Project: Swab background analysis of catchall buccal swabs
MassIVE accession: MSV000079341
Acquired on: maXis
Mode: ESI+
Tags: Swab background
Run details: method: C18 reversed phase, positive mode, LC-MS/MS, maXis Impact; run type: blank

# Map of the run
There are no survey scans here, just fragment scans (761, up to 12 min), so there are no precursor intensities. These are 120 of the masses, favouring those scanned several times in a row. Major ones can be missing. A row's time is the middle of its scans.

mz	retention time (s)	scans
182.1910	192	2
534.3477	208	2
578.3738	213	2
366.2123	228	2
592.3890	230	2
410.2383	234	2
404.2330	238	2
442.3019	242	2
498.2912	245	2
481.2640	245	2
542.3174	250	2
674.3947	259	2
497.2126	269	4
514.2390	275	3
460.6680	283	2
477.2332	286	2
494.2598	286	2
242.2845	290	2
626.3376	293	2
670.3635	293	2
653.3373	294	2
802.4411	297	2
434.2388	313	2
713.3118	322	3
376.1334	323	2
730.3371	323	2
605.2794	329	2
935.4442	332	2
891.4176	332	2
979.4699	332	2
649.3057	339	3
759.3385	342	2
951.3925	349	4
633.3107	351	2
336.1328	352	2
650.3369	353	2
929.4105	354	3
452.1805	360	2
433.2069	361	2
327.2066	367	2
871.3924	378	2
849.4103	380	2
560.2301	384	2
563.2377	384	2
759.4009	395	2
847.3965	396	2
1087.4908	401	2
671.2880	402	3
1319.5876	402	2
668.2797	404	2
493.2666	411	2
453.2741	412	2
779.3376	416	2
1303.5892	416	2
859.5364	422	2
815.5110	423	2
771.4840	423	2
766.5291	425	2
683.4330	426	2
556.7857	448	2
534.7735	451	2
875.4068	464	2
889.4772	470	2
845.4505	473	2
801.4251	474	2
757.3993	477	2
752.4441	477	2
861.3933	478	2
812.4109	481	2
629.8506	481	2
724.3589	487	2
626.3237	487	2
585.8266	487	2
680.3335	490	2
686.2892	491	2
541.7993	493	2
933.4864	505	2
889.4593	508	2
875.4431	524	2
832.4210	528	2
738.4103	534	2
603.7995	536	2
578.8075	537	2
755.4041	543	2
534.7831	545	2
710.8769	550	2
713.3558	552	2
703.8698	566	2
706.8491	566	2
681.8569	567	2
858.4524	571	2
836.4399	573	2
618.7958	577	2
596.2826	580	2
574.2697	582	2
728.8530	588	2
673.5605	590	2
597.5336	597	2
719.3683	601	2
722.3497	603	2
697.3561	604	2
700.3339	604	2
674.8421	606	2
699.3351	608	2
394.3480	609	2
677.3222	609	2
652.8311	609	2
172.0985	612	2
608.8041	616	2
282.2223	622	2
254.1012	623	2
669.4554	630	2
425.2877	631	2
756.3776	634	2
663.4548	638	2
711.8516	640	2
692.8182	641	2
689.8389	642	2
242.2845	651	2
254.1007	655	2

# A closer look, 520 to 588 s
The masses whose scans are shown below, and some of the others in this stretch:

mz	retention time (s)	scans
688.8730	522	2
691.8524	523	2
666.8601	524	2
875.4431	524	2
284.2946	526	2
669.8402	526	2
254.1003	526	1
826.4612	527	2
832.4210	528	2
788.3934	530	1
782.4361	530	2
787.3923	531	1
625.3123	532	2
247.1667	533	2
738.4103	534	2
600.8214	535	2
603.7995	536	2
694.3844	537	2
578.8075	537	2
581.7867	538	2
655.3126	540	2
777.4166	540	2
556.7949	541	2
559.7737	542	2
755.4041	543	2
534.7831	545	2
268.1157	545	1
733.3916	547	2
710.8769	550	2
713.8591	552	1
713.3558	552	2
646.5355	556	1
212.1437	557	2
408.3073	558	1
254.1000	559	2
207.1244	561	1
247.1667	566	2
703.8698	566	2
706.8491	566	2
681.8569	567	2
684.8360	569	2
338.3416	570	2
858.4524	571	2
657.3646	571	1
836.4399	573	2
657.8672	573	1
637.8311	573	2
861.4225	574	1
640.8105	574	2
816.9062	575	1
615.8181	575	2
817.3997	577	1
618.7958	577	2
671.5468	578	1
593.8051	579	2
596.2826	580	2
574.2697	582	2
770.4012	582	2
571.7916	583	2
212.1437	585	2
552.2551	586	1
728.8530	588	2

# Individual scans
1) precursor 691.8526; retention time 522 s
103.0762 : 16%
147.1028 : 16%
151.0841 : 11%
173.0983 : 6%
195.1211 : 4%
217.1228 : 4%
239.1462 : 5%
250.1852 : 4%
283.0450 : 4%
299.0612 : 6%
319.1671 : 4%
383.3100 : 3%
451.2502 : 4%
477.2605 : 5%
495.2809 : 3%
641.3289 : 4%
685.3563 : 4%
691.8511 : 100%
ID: Unknown.

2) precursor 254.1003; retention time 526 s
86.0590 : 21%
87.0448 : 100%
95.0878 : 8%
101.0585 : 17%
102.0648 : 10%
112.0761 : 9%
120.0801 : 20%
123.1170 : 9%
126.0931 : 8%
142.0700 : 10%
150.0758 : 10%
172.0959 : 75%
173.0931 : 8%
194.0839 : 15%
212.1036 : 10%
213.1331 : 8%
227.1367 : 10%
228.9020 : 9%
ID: Formula candidates: C12H16NO5+, score 0.38. Fragments with one fitting formula: 126.0931 C7H12NO+, 102.0648 C3H8N3O+, 87.0448 C4H7O2+, 86.0590 C4H8NO+.

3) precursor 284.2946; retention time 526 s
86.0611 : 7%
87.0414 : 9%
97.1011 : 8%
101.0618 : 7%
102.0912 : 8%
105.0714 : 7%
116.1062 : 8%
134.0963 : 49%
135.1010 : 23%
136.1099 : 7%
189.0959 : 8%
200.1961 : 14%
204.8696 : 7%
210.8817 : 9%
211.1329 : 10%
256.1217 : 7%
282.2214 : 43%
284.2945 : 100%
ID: Ion formula probably C18H38NO+.

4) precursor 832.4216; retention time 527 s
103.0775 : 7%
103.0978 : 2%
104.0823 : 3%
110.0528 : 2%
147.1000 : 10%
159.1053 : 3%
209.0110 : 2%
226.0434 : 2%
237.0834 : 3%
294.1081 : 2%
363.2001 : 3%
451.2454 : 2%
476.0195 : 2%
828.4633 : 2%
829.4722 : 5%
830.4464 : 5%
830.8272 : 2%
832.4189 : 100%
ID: Fragments with one fitting formula: 103.0978 C3H11N4+.

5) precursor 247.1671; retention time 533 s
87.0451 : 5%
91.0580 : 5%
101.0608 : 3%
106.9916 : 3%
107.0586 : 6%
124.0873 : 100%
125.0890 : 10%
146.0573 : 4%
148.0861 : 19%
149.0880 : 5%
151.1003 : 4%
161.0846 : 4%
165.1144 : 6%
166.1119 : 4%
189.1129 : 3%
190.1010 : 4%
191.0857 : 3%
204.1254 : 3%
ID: Ion formula probably C16H23O2+. This scan alone may not settle the call. Estimated probability 0.86.
Fragment ions: 87.0451 C4H7O2+

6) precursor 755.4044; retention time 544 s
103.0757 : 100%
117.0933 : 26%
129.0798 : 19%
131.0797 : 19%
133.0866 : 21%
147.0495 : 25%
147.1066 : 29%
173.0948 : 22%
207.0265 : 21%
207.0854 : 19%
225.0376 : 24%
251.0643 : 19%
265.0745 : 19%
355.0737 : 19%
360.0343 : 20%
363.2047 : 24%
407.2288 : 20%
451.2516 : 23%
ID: C41H52FN8O5+ fits the precursor's mass; [M+H]+ of C41H51FN8O5. Structure not assigned.
Fragment ions: 103.0757 C5H11O2+

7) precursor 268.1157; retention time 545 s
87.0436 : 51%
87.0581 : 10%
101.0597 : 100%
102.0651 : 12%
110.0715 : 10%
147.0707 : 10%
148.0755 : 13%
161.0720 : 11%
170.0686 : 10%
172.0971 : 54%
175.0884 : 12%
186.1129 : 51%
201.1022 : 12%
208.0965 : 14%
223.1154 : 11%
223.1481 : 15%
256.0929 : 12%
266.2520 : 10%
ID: Losses from the precursor: C2H4O2 to 208.0965. Fragments with one fitting formula: 87.0436 C4H7O2+.

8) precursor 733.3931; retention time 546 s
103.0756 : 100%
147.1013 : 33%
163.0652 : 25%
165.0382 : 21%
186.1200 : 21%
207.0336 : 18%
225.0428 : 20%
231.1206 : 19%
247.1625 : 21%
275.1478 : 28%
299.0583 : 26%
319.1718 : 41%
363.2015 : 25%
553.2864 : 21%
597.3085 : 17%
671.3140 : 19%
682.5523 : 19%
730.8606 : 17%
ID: Unknown.

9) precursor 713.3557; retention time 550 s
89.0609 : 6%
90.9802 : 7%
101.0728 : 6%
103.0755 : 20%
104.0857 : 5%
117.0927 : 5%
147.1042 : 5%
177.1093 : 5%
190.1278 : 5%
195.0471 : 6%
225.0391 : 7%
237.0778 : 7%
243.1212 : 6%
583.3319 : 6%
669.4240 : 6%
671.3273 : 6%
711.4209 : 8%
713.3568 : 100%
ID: Fragments with one fitting formula: 101.0728 C4H9N2O+, 89.0609 C4H9O2+.

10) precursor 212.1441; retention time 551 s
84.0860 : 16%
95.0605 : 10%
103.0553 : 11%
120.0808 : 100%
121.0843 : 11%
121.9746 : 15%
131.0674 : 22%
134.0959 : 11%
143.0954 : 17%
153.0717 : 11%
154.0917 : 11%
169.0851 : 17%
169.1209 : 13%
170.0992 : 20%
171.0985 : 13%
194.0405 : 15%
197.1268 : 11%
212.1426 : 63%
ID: Ion formula probably C15H18N+. This scan alone may not settle the call.

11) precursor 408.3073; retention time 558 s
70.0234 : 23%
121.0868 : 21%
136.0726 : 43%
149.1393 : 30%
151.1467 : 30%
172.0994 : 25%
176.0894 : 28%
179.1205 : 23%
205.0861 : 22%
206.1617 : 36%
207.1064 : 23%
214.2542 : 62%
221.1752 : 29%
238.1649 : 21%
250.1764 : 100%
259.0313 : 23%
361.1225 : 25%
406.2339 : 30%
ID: Fragments with one fitting formula: 149.1393 C5H17N4O+.

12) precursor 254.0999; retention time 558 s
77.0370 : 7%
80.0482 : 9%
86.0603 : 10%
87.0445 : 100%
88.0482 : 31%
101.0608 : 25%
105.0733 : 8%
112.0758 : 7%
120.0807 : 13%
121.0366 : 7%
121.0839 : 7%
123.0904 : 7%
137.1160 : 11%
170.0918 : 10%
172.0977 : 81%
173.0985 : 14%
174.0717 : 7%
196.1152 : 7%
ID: Fragments with one fitting formula: 87.0445 C4H7O2+, 86.0603 C4H8NO+.

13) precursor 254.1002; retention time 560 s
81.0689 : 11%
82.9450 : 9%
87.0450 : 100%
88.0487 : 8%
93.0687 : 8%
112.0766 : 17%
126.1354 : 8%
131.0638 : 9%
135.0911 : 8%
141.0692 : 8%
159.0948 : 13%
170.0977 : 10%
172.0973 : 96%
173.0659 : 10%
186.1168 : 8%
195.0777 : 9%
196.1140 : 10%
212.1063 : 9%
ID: Formula candidates: C12H16NO5+, score 0.28. Fragments with one fitting formula: 87.0450 C4H7O2+.

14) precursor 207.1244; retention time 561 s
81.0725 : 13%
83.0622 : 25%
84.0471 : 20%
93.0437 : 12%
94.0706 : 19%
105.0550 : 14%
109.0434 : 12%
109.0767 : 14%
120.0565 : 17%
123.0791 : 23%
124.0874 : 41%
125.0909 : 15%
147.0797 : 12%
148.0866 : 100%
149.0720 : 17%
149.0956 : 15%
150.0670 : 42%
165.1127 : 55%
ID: Formula candidates: C10H15N4O+, score 0.22. Losses from the precursor: C2H2O to 165.1127. Fragments with one fitting formula: 109.0767 C6H9N2+, 83.0622 C4H7N2+.

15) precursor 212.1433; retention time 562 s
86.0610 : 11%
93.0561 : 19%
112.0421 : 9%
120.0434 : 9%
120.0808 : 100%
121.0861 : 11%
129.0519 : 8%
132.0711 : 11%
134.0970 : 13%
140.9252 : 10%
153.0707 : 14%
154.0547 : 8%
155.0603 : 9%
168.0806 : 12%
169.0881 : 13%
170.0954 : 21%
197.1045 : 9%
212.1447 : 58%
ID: Likely formula C15H17N ([M+H]+, ion C15H18N+). Estimated probability 0.83.
Fragment ions: 212.1447 precursor | 170.0954 C12H12N+ (loss of C3H6) | 168.0806 C12H10N+ (loss of C3H8) | 153.0707 C12H9+ (loss of C3H9N) | 134.0970 C9H12N+ (loss of C6H6) | 120.0808 C8H10N+ (loss of C7H8)

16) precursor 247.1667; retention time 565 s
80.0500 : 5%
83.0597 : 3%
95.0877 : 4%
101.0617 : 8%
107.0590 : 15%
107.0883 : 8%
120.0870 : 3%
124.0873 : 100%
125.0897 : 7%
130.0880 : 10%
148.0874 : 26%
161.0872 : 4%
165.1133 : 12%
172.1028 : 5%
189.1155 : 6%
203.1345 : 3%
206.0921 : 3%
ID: Ion formula probably C12H19N6+. Estimated probability 0.74.
Fragment ions: 189.1155 C10H13N4+ (loss of C2H6N2) | 165.1133 C8H13N4+ (loss of C4H6N2) | 148.0874 C8H10N3+ (loss of C4H9N3) | 124.0873 C6H10N3+ | 107.0590 C6H7N2+ | 80.0500 C5H6N+

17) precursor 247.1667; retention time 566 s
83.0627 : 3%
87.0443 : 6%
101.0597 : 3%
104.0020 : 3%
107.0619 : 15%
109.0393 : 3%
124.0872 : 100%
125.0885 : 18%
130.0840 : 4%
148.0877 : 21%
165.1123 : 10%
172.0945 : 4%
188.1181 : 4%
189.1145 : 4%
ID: Ion formula probably C12H19N6+. Estimated probability 0.74.
Fragment ions: 165.1123 C8H13N4+ (loss of C4H6N2) | 148.0877 C8H10N3+ (loss of C4H9N3) | 124.0872 C6H10N3+ | 107.0619 C6H7N2+

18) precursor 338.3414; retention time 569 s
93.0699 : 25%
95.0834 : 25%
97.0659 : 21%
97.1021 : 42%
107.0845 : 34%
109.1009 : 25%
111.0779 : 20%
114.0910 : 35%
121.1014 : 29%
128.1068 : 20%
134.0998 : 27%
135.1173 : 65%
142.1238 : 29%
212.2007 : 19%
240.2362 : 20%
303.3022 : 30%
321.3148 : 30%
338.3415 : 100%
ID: Likely formula C22H43NO ([M+H]+, ion C22H44NO+). Estimated probability 0.75.
Fragment ions: 338.3415 precursor | 321.3148 C22H41O+ (loss of NH3) | 303.3022 C22H39+ (loss of H2O + NH3) | 212.2007 C13H26NO+ | 142.1238 C8H16NO+ | 135.1173 C10H15+ | 128.1068 C7H14NO+ | 121.1014 C9H13+ | 114.0910 C6H12NO+ | 109.1009 C8H13+ | 107.0845 C8H11+ | 97.1021 C7H13+ | 97.0659 C6H9O+ | 93.0699 C7H9+

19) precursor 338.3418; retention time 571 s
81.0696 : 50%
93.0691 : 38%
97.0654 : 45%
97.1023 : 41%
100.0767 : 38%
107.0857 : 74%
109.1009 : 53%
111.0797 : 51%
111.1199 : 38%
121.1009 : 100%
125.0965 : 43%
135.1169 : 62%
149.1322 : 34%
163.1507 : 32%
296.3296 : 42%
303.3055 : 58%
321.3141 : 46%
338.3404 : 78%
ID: [M+H]+ of C22H43NO. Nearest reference: FA 22:1 amide; the fit is partial. Double-bond position and branching are not determined. Class: fatty acid amide.
Fragment ions: 338.3404 precursor | 321.3141 C22H41O+ (loss of NH3) | 303.3055 C22H39+ (loss of H2O + NH3) | 149.1322 C11H17+ | 135.1169 C10H15+ | 125.0965 C8H13O+ | 121.1009 C9H13+ | 111.0797 C7H11O+ | 109.1009 C8H13+ | 107.0857 C8H11+ | 100.0767 C5H10NO+ | 97.1023 C7H13+ | 97.0654 C6H9O+ | 93.0691 C7H9+ | 81.0696 C6H9+

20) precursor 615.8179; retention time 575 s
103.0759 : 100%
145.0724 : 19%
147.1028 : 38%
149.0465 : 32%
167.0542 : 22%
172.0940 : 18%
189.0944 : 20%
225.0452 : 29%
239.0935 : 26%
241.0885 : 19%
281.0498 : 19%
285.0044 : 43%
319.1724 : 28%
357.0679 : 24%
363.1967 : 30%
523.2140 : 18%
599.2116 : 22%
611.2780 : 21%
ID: Reads as siloxane background ion. This scan alone may not settle the call. Estimated probability 0.93.

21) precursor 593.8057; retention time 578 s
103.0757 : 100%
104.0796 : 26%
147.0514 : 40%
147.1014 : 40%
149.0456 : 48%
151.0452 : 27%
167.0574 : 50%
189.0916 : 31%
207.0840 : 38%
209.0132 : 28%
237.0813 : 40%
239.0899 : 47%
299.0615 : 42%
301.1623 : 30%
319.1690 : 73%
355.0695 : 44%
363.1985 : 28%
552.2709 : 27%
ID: Reads as siloxane background ion. This scan alone may not settle the call. Estimated probability 0.93.

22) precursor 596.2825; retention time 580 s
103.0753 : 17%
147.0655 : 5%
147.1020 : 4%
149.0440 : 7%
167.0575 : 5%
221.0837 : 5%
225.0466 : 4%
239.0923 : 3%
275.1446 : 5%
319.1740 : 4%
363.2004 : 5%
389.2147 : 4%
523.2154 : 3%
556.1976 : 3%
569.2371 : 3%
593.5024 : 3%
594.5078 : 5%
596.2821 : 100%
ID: Formula candidates: C33H42NO9+, score 0.08.

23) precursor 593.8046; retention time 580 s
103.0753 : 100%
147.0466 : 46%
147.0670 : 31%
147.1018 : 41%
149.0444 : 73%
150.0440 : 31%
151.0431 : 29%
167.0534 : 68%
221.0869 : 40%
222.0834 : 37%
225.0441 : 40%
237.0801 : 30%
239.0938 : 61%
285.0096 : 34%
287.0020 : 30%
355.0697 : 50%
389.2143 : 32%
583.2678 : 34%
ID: Reads as siloxane background ion. This scan alone may not settle the call. Estimated probability 0.93.

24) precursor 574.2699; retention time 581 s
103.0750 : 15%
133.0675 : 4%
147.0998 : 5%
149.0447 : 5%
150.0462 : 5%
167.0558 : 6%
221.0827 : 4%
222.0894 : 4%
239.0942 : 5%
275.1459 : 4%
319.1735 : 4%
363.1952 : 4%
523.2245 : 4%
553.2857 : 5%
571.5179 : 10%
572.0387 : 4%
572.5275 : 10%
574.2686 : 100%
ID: Reads as siloxane background ion. This scan alone may not settle the call. Estimated probability 0.93.

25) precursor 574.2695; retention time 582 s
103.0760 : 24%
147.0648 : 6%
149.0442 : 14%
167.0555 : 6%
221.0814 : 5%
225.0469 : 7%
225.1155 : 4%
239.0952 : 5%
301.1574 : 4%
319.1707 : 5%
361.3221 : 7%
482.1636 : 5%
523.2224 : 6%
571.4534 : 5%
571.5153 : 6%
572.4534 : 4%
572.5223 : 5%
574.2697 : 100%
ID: Reads as siloxane background ion. This scan alone may not settle the call. Estimated probability 0.93.

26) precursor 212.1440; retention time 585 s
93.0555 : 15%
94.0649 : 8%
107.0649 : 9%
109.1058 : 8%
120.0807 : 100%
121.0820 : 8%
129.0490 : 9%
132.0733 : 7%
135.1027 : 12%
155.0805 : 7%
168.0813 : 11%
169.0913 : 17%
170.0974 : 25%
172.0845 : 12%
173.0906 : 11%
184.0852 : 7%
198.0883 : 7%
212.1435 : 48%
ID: Likely formula C15H17N ([M+H]+, ion C15H18N+). Estimated probability 0.89.
Fragment ions: 212.1435 precursor | 170.0974 C12H12N+ (loss of C3H6) | 168.0813 C12H10N+ (loss of C3H8) | 120.0807 C8H10N+ (loss of C7H8) | 94.0649 C6H8N+

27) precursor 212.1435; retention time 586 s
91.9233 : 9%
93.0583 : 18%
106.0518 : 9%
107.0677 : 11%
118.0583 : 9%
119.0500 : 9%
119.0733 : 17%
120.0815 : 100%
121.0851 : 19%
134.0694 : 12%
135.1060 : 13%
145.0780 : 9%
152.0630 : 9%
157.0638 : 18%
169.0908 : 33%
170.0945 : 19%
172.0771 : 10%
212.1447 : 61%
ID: Likely formula C15H17N ([M+H]+, ion C15H18N+). Estimated probability 0.84.
Fragment ions: 212.1447 precursor | 120.0815 C8H10N+ (loss of C7H8)
Chance of each structure for C15H17N [M+H]+: 20% N-phenyl-4-propan-2-ylaniline, CC(C)c1ccc(Nc2ccccc2)cc1 | 5% N-phenyl-3-propan-2-ylaniline, CC(C)c1cccc(Nc2ccccc2)c1 | 75% other

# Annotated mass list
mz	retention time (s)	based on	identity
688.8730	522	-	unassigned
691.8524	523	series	probably a PEG-type polymer or detergent, in a series 44.026 Da apart in neutral mass
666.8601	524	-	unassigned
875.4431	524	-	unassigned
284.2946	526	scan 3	tentatively C18H38NO+
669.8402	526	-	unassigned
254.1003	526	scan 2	unassigned
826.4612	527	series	probably a PEG-type polymer or detergent, in a series 44.026 Da apart in neutral mass
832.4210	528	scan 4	unassigned
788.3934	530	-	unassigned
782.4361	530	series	probably a PEG-type polymer or detergent, in a series 44.026 Da apart in neutral mass
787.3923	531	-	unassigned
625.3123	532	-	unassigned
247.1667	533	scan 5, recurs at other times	tentatively C16H23O2+ (perhaps background, or a peak's tail)
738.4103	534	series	probably a PEG-type polymer or detergent, in a series 44.026 Da apart in neutral mass
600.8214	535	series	probably a PEG-type polymer or detergent, in a series 44.026 Da apart in neutral mass
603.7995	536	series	probably a PEG-type polymer or detergent, in a series 44.026 Da apart in neutral mass
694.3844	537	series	probably a PEG-type polymer or detergent, in a series 44.026 Da apart in neutral mass
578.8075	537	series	probably a PEG-type polymer or detergent, in a series 44.026 Da apart in neutral mass
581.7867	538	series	probably a PEG-type polymer or detergent, in a series 44.026 Da apart in neutral mass
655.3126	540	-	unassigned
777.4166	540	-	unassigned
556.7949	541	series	probably a PEG-type polymer or detergent, in a series 44.026 Da apart in neutral mass
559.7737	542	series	probably a PEG-type polymer or detergent, in a series 44.026 Da apart in neutral mass
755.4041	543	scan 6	probably C41H51FN8O5 [M+H]+
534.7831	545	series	probably a PEG-type polymer or detergent, in a series 44.026 Da apart in neutral mass
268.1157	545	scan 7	unassigned
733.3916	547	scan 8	unassigned
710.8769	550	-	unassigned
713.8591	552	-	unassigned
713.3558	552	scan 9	unassigned
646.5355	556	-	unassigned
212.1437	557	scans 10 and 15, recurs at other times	probably C15H17N [M+H]+ (perhaps background, or a peak's tail)
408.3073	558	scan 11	unassigned
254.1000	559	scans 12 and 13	unassigned
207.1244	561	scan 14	unassigned
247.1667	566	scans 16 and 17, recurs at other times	tentatively C12H19N6+ (perhaps background, or a peak's tail)
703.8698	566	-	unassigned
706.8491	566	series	probably a PEG-type polymer or detergent, in a series 44.026 Da apart in neutral mass
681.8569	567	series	probably a PEG-type polymer or detergent, in a series 44.026 Da apart in neutral mass
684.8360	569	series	probably a PEG-type polymer or detergent, in a series 44.026 Da apart in neutral mass
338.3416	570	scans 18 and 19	tentatively FA 22:1 amide or an isomer, C22H43NO [M+H]+, usually a lab contaminant
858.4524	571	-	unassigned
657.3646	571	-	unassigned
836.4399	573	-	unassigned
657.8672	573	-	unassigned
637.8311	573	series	probably a PEG-type polymer or detergent, in a series 44.026 Da apart in neutral mass
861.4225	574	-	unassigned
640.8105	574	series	probably a PEG-type polymer or detergent, in a series 44.026 Da apart in neutral mass
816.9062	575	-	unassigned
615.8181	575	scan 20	probably a siloxane background ion, in a PEG-type series, so probably a contaminant
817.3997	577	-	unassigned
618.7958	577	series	probably a PEG-type polymer or detergent, in a series 44.026 Da apart in neutral mass
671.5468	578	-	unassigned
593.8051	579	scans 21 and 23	probably a siloxane background ion, in a PEG-type series, so probably a contaminant
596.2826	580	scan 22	unassigned
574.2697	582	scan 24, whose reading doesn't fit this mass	unassigned
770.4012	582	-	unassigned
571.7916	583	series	probably a PEG-type polymer or detergent, in a series 44.026 Da apart in neutral mass
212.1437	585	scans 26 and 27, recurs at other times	probably C15H17N [M+H]+ (perhaps background, or a peak's tail)
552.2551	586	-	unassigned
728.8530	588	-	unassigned